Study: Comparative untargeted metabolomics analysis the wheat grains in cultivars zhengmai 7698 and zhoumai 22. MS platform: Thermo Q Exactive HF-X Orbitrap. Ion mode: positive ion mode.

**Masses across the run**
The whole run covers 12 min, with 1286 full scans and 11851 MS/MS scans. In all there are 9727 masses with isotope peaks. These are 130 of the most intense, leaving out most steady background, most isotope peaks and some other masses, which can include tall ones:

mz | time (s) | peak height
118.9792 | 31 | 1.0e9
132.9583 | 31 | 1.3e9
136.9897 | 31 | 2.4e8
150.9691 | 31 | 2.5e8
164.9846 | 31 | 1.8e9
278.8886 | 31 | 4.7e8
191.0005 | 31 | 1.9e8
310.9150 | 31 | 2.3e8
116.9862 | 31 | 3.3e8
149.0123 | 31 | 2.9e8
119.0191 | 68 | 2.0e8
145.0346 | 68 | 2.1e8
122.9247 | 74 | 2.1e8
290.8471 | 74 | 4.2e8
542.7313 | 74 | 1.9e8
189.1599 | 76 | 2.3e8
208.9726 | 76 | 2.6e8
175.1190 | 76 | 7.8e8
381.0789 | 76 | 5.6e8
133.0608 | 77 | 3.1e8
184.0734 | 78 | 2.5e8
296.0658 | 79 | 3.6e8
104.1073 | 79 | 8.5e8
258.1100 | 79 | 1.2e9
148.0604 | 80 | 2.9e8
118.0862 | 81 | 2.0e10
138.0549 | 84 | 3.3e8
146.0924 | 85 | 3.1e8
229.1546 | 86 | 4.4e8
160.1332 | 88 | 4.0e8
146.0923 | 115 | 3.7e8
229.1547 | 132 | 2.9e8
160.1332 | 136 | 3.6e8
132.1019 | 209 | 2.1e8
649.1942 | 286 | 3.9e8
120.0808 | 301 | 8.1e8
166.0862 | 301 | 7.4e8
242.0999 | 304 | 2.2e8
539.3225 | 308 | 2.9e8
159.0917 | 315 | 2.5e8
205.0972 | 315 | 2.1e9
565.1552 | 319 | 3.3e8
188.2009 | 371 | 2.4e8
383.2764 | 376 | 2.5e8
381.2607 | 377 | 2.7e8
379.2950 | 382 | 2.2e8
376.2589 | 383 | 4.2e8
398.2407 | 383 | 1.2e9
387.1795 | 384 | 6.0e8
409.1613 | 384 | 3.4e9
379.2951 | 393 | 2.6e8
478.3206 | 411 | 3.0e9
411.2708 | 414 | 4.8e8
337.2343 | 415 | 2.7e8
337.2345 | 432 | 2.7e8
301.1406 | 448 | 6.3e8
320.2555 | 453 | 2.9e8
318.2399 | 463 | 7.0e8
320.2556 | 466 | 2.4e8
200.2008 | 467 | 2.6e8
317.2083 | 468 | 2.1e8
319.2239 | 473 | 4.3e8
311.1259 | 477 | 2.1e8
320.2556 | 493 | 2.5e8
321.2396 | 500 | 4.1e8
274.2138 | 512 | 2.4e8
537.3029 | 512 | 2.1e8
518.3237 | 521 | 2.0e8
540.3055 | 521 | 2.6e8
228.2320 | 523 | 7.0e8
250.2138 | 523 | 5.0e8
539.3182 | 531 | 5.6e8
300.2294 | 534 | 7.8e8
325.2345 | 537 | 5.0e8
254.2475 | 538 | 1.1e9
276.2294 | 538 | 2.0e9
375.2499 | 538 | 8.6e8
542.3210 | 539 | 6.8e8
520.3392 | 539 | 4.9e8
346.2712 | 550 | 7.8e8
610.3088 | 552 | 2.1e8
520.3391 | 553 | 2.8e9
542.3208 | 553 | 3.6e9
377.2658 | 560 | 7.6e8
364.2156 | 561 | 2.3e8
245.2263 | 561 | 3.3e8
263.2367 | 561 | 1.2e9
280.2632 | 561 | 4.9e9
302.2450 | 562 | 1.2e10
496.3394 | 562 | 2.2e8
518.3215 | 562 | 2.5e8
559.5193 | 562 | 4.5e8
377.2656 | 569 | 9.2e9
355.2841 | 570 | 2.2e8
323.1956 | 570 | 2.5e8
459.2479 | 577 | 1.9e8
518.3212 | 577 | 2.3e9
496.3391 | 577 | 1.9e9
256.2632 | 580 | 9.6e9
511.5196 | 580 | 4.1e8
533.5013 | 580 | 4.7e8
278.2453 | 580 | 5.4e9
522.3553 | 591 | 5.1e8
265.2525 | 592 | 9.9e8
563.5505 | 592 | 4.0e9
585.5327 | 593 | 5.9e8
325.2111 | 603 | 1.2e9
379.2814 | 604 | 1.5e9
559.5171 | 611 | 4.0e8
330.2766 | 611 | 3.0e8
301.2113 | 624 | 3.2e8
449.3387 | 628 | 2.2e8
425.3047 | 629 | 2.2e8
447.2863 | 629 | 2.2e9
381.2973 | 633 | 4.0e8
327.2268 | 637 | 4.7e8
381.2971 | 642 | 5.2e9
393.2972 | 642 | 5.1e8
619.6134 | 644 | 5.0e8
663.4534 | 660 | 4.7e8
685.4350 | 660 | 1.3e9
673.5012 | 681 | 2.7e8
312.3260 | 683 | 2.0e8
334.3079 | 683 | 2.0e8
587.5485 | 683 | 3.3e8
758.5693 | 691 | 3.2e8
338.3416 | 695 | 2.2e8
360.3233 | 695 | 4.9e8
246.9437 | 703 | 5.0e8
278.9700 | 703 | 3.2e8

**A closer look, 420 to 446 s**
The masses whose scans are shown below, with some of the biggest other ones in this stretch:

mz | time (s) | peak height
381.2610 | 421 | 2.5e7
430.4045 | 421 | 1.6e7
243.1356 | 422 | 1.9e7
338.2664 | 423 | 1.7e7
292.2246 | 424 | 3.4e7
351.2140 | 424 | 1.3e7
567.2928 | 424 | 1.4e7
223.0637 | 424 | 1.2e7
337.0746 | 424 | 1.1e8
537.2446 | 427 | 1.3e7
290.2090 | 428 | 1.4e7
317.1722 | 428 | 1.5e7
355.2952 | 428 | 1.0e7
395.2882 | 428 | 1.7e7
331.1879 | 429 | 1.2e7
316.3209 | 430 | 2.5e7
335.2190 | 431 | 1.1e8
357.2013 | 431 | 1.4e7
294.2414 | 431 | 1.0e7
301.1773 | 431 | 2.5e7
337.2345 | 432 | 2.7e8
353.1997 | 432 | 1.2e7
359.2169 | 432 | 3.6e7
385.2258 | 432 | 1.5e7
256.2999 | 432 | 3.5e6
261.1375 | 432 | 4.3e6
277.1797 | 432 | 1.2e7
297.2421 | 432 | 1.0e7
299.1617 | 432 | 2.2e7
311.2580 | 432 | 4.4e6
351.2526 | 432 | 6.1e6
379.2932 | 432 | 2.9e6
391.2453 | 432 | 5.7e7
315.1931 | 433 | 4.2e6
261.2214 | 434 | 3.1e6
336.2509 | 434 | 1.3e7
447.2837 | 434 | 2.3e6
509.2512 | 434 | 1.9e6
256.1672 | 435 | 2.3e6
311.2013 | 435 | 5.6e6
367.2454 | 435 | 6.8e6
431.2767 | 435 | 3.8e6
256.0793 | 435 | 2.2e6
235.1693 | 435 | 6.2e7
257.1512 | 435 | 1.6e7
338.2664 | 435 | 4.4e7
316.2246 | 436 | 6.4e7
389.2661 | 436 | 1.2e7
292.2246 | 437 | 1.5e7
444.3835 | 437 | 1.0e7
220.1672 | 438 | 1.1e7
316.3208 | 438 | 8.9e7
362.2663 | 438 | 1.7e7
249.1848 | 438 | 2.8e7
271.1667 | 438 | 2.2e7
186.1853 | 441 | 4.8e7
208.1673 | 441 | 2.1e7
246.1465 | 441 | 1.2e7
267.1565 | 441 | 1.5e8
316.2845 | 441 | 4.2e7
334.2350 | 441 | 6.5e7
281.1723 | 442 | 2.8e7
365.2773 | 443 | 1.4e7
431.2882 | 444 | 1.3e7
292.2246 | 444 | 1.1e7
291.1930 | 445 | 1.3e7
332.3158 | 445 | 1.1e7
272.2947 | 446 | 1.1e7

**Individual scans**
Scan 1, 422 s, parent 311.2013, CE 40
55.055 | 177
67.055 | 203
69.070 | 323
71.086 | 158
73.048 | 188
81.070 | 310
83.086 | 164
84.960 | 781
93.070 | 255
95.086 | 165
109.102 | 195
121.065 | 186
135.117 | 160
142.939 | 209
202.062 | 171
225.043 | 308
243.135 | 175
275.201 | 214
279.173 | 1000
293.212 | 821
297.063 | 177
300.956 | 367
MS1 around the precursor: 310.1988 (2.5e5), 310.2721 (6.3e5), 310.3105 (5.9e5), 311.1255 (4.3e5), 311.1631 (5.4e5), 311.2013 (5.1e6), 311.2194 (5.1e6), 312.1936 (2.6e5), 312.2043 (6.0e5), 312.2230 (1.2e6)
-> Tentative composition C21H27O2+. This spectrum alone may not be enough to confirm it. The spectrum may be mixed.

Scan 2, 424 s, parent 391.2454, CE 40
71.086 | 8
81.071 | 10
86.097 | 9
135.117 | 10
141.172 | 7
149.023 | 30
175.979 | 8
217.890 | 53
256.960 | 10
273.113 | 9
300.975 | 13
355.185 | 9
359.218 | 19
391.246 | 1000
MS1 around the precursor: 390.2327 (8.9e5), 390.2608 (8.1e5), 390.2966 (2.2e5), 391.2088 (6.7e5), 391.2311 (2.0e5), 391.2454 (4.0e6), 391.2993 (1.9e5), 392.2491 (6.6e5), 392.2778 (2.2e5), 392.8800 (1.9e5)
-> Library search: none. No confident formula. Small ions: 135.117 C10H15+, 86.097 C5H12N+, 81.071 C6H9+. Possible markers: 86.097 (leucine or isoleucine immonium).

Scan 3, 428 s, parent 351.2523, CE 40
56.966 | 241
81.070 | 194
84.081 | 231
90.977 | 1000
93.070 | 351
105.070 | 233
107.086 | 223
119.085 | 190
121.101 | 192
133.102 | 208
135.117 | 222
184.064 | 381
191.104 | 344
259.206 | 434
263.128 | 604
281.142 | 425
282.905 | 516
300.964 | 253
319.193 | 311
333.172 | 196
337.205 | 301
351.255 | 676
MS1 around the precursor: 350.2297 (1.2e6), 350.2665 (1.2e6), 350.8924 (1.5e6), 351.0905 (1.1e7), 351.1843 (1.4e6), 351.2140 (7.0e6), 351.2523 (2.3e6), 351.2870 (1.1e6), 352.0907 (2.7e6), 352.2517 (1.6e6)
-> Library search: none. No confident formula. Small ions: 135.117 C10H15+, 107.086 C8H11+, 105.070 C8H9+, 93.070 C7H9+, 84.081 C5H10N+. Possible markers: 84.081 (lysine or pipecolate immonium). The spectrum may be mixed.

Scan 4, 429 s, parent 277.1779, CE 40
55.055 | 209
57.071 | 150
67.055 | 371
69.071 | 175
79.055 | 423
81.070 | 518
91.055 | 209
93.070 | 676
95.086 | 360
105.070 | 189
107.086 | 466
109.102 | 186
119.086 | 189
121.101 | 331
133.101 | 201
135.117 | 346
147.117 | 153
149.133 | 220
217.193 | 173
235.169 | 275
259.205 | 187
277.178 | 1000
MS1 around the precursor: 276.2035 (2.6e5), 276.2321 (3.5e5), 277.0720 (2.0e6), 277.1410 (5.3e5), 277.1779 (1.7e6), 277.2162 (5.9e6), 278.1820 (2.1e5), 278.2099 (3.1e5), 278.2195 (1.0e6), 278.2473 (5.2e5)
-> Tentative composition C15H26NaO3+. A better scan would help confirm this. Estimated probability 0.71. The spectrum may be mixed.

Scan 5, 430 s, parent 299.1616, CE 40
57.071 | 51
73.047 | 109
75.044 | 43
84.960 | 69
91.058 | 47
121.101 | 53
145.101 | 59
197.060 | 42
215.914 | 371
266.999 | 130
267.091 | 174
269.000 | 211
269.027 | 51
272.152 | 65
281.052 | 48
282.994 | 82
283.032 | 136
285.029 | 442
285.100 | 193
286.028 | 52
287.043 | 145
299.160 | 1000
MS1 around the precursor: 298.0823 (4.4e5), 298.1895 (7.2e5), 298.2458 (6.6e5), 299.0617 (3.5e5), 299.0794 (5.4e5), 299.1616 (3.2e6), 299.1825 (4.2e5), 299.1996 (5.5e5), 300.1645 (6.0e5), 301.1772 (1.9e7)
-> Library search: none. No confident formula. Precursor loses HCN to 272.152. Small ions: 145.101 C11H13+, 121.101 C9H13+, 75.044 C3H7O2+, 57.071 C4H9+.

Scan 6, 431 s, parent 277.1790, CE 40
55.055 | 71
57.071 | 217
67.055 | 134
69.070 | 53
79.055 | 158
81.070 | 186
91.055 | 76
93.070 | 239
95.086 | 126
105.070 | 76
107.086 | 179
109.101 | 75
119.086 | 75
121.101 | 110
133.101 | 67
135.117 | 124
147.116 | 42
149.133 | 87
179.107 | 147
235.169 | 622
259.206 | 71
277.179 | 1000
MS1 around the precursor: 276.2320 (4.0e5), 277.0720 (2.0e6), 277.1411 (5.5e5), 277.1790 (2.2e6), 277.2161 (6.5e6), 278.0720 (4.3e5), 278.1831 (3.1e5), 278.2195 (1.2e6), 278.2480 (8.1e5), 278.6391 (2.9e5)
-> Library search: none. Formula candidates: C17H25O3+, score 0.54. Precursor loses C2H2O to 235.169. Small ions: 107.086 C8H11+, 93.070 C7H9+, 81.070 C6H9+, 79.055 C6H7+, 57.071 C4H9+. The spectrum may be mixed.

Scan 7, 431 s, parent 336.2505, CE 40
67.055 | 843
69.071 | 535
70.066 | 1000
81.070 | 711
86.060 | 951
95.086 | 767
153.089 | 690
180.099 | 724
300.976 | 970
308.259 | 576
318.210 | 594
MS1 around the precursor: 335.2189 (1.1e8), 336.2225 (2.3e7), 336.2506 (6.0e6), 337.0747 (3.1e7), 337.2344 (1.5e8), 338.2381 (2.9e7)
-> Tentative composition C18H35NNaO3+. This ion alone may not settle the call. Estimated probability 0.88. The spectrum may be mixed.

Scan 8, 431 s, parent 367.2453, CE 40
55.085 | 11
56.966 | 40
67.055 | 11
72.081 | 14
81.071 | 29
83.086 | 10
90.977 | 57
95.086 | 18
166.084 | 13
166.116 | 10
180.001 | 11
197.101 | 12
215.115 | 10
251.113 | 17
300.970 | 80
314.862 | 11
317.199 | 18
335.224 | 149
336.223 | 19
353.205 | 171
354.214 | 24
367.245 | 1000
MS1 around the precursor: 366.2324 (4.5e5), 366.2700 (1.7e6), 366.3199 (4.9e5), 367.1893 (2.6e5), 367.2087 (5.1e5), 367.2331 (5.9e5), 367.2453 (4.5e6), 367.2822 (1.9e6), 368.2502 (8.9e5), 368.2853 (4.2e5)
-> Tentative composition C19H36NaO5+. This ion alone may not settle the call.

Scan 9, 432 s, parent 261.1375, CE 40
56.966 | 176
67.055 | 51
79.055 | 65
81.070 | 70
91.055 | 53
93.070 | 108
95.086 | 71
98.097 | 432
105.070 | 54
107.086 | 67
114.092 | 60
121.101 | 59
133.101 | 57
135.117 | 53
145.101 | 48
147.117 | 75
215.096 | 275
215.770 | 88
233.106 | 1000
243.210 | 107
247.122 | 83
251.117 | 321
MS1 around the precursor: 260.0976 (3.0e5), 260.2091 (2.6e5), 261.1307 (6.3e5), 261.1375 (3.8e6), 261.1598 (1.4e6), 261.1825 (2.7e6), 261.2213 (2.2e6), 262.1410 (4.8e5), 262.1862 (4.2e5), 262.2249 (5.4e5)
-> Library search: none. No confident formula. Precursor loses C2H4 to 233.106. Small ions: 107.086 C8H11+, 98.097 C6H12N+, 95.086 C7H11+, 93.070 C7H9+, 81.070 C6H9+. The spectrum may be mixed.

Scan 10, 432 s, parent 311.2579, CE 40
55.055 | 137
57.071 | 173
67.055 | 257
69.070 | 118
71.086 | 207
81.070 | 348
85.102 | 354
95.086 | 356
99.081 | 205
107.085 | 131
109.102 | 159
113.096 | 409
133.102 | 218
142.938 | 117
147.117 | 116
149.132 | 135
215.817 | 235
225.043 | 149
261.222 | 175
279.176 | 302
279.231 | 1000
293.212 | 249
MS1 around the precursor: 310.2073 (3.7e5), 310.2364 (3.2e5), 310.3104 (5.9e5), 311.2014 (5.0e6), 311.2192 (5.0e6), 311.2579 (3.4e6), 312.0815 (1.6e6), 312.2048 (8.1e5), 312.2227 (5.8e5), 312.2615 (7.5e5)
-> Composition C19H35O3+; not identified further. Estimated probability 1.00. The spectrum may be mixed.

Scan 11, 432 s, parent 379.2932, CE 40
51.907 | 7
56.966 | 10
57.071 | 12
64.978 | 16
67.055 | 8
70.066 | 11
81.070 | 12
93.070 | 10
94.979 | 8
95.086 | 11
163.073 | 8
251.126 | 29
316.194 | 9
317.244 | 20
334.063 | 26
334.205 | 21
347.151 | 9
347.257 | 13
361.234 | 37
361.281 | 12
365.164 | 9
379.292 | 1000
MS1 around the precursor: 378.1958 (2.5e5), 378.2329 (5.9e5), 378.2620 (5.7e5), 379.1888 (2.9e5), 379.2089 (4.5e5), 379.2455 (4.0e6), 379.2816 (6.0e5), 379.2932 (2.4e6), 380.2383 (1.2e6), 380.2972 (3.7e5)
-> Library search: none. No confident formula. Small ions: 95.086 C7H11+, 93.070 C7H9+, 81.070 C6H9+, 57.071 C4H9+. The spectrum may be mixed.

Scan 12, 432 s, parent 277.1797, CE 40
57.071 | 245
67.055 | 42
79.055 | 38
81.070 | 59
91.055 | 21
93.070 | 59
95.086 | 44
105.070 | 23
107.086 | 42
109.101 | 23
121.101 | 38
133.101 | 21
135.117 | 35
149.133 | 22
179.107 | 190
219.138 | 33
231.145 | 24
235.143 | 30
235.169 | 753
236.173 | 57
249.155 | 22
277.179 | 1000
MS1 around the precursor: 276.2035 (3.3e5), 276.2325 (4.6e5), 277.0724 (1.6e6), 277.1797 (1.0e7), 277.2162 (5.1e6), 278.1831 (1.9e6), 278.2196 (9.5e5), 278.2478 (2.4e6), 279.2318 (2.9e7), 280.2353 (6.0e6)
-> Composition C17H25O3+; not identified further. Estimated probability 1.00.

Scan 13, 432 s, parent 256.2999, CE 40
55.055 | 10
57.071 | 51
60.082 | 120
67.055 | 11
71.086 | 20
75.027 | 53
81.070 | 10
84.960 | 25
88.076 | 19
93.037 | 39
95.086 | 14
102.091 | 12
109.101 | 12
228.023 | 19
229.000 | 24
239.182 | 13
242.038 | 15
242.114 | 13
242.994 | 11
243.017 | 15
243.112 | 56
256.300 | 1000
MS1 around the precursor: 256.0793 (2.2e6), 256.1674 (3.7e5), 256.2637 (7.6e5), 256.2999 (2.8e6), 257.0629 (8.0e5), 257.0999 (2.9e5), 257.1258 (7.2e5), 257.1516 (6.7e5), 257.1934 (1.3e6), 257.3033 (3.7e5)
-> Composition C17H38N+; not identified further. The spectrum may be mixed.

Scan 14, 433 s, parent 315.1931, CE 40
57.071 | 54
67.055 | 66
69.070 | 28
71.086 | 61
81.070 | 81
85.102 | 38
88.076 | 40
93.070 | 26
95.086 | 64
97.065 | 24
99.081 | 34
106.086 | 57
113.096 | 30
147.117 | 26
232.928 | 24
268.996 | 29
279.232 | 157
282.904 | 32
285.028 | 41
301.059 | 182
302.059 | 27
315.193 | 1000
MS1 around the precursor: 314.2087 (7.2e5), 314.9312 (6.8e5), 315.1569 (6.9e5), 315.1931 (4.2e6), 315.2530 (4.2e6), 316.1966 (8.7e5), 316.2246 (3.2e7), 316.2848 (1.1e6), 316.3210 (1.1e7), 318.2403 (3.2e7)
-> Composition C18H28NaO3+; not identified further. This ion alone may not settle the call. The spectrum may be mixed.

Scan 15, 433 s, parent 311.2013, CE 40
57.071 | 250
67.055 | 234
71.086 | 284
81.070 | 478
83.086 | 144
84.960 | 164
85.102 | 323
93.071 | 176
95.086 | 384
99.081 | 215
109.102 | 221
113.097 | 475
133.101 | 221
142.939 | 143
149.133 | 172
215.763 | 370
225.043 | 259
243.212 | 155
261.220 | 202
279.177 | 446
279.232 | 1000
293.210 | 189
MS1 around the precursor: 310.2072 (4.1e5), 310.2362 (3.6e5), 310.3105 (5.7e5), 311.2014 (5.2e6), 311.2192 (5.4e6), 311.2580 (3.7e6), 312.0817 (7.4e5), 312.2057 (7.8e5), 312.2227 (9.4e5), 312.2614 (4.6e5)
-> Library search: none. No confident formula. Precursor loses CH4O to 279.177. Small ions: 113.097 C7H13O+, 95.086 C7H11+, 85.102 C6H13+, 81.070 C6H9+, 71.086 C5H11+. The spectrum may be mixed.

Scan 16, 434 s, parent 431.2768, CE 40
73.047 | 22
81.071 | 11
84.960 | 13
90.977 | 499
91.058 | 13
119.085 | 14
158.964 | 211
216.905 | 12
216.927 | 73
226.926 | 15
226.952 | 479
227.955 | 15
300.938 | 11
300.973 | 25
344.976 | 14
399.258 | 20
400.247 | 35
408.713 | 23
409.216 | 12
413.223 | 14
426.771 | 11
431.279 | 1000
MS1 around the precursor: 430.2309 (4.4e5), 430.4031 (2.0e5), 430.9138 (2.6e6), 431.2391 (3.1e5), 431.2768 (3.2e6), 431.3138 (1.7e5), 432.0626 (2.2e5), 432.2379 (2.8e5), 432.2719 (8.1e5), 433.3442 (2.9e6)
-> Tentative composition C24H40NaO5+. This ion alone may not settle the call. Some main peaks are unassigned, so the spectrum may be mixed.

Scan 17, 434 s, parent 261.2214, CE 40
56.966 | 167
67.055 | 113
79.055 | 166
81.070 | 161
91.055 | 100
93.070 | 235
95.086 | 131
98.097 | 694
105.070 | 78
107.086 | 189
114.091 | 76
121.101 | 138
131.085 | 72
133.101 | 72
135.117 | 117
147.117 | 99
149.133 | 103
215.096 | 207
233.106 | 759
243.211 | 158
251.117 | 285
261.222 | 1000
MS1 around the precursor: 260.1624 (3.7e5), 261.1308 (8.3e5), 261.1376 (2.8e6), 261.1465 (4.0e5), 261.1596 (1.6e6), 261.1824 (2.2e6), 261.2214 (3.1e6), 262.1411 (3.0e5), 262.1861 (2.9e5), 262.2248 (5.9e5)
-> Composition C18H29O+; not identified further. The spectrum may be mixed.

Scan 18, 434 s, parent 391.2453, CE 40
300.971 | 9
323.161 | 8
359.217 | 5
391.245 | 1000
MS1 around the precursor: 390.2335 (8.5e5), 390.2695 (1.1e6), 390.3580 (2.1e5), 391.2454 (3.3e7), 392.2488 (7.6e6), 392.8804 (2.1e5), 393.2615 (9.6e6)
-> Tentative composition C21H36NaO5+. A better scan would help confirm this.

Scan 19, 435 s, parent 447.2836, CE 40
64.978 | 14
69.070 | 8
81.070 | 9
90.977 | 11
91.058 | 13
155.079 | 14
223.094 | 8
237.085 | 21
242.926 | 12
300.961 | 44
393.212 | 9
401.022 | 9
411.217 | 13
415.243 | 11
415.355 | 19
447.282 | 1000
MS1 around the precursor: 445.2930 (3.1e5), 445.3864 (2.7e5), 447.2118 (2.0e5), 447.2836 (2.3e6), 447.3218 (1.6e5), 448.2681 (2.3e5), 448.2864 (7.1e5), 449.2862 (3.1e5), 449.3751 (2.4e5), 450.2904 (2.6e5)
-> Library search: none. No confident formula. Small ions: 81.070 C6H9+, 69.070 C5H9+.

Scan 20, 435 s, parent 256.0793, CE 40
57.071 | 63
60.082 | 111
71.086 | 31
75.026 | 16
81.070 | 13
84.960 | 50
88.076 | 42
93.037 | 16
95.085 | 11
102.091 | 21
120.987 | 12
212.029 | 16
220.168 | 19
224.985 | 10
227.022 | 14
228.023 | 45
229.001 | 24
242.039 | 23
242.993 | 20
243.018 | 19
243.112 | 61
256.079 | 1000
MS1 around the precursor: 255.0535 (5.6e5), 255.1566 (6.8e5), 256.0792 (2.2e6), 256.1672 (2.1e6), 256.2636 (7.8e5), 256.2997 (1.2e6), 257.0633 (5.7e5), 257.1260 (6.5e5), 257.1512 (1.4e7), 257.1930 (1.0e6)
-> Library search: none. No confident formula. Small ions: 102.091 C5H12NO+, 88.076 C4H10NO+, 71.086 C5H11+, 60.082 C3H10N+, 57.071 C4H9+. The spectrum may be mixed.

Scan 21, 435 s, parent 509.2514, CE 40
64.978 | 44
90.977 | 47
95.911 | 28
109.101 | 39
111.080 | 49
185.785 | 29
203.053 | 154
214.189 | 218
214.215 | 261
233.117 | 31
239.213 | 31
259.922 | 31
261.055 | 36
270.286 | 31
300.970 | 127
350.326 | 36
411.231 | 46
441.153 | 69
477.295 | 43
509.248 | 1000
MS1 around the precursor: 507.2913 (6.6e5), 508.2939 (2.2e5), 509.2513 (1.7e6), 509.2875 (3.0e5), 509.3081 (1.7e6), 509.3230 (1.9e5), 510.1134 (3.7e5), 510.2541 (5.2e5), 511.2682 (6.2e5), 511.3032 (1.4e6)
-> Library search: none. No confident formula. Small ions: 111.080 C7H11O+, 109.101 C8H13+. The spectrum may be mixed.

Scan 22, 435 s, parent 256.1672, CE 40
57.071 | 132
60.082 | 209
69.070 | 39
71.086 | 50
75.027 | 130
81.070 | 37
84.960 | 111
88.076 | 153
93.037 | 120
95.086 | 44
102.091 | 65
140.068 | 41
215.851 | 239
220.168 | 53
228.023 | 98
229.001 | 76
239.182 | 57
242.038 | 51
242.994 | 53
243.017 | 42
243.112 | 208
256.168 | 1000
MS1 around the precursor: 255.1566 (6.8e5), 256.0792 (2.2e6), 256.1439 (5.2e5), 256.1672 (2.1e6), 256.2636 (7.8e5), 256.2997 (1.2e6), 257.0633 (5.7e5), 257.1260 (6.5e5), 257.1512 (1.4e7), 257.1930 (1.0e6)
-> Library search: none. No confident formula. Small ions: 102.091 C5H12NO+, 88.076 C4H10NO+, 71.086 C5H11+, 60.082 C3H10N+, 57.071 C4H9+. The spectrum may be mixed.

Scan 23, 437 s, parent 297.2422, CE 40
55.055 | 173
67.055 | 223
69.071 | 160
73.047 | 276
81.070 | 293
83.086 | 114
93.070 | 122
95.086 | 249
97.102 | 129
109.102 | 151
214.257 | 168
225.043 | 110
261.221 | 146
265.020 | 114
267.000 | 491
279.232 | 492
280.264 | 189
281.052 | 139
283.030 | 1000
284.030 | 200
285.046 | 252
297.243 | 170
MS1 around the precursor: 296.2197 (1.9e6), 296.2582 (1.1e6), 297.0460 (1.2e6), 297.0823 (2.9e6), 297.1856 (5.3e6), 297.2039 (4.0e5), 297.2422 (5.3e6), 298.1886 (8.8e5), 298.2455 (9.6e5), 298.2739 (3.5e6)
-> Composition C18H33O3+; not identified further. The spectrum may be mixed.

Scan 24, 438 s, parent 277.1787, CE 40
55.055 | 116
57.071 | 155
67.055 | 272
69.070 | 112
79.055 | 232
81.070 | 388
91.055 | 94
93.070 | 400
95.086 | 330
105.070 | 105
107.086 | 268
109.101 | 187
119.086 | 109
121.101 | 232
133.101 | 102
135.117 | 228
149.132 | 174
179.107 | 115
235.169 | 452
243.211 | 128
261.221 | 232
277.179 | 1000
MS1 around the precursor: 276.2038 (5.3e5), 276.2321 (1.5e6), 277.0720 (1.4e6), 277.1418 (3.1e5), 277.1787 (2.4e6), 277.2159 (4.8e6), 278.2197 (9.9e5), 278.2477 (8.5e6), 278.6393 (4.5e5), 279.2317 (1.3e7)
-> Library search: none. No confident formula. Precursor loses C2H2O to 235.169. Small ions: 107.086 C8H11+, 95.086 C7H11+, 93.070 C7H9+, 81.070 C6H9+, 67.055 C5H7+. The spectrum may be mixed.

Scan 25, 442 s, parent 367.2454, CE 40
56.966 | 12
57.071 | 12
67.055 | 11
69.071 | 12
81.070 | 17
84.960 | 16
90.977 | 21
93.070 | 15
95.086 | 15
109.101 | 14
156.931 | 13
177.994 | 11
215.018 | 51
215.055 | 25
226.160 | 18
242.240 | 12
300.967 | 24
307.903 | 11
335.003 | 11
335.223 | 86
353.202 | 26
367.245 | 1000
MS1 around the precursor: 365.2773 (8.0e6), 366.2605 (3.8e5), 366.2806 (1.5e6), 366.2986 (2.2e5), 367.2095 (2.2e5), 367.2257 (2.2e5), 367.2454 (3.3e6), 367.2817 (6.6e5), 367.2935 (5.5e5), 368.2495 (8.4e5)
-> Tentative composition C19H36NaO5+. This ion alone may not settle the call.

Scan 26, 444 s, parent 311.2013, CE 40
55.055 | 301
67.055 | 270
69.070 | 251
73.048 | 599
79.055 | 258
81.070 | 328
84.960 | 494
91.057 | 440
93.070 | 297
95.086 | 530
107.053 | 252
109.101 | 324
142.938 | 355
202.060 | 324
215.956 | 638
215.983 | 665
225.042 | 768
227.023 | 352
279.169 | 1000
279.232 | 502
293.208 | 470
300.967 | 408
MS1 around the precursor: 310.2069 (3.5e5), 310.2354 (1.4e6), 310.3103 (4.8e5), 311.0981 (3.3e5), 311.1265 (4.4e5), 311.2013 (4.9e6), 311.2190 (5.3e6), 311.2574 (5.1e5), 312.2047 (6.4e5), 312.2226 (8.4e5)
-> Tentative composition C21H27O2+. This spectrum alone may not be enough to confirm it. The spectrum may be mixed.

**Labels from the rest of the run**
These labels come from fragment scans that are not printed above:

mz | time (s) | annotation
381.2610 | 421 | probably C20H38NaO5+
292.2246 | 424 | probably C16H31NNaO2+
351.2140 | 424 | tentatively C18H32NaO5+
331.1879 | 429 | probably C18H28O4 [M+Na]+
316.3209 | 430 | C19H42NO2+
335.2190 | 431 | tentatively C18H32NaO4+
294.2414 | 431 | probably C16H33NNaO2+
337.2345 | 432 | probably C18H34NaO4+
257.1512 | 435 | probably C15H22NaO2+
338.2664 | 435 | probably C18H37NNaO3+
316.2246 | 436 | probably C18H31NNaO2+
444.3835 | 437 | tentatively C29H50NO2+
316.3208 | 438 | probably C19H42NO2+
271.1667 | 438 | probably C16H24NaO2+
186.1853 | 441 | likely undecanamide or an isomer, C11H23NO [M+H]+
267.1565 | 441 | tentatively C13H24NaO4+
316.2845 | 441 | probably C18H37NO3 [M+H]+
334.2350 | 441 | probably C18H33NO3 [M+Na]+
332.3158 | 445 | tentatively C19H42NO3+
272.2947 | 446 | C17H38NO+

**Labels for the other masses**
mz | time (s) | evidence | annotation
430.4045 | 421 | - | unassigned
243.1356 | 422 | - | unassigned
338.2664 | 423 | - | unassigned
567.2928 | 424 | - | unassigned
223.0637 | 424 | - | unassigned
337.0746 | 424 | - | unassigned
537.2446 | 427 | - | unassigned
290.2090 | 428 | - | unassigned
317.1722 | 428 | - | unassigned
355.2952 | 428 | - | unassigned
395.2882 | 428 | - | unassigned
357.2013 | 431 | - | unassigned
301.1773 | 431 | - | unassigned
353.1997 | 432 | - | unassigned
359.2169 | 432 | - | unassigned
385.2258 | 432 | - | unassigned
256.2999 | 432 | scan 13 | probably C17H38N+ (the spectrum may be mixed)
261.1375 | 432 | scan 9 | unassigned
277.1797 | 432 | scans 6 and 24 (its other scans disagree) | unassigned
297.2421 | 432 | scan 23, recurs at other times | probably C18H33O3+ (the spectrum may be mixed) (perhaps background, or a peak's tail)
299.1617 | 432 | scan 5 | unassigned
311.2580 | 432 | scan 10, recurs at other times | C19H35O3+ (the spectrum may be mixed) (perhaps background, or a peak's tail)
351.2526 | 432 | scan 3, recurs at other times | unassigned (perhaps background, or a peak's tail)
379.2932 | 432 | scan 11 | unassigned
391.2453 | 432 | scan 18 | tentatively C21H36NaO5+
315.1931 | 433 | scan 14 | probably C18H28NaO3+ (the spectrum may be mixed)
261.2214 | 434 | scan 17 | probably C18H29O+ (the spectrum may be mixed)
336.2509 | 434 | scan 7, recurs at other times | tentatively C18H35NNaO3+ (the spectrum may be mixed) (perhaps background, or a peak's tail)
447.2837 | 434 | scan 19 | unassigned
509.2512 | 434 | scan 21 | unassigned
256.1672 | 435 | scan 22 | unassigned
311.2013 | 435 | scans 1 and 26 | tentatively C21H27O2+ (the spectrum may be mixed)
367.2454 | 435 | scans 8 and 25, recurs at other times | tentatively C19H36NaO5+ (perhaps background, or a peak's tail)
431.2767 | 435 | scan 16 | tentatively C24H40NaO5+ (the spectrum may be mixed)
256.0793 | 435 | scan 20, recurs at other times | unassigned (perhaps background, or a peak's tail)
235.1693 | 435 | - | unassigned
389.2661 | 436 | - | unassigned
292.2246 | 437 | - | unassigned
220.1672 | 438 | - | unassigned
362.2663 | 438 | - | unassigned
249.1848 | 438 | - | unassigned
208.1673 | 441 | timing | probably [M+Na]+ of the molecule that gives 186.1853 (likely undecanamide or an isomer)
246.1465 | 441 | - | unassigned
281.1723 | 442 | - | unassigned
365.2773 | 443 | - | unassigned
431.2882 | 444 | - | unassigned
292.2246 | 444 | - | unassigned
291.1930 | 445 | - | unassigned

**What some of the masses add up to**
- At 441 s, 2 masses probably come from one molecule, likely undecanamide or an isomer (C11H23NO): 186.1853 [M+H]+ and 208.1673 [M+Na]+.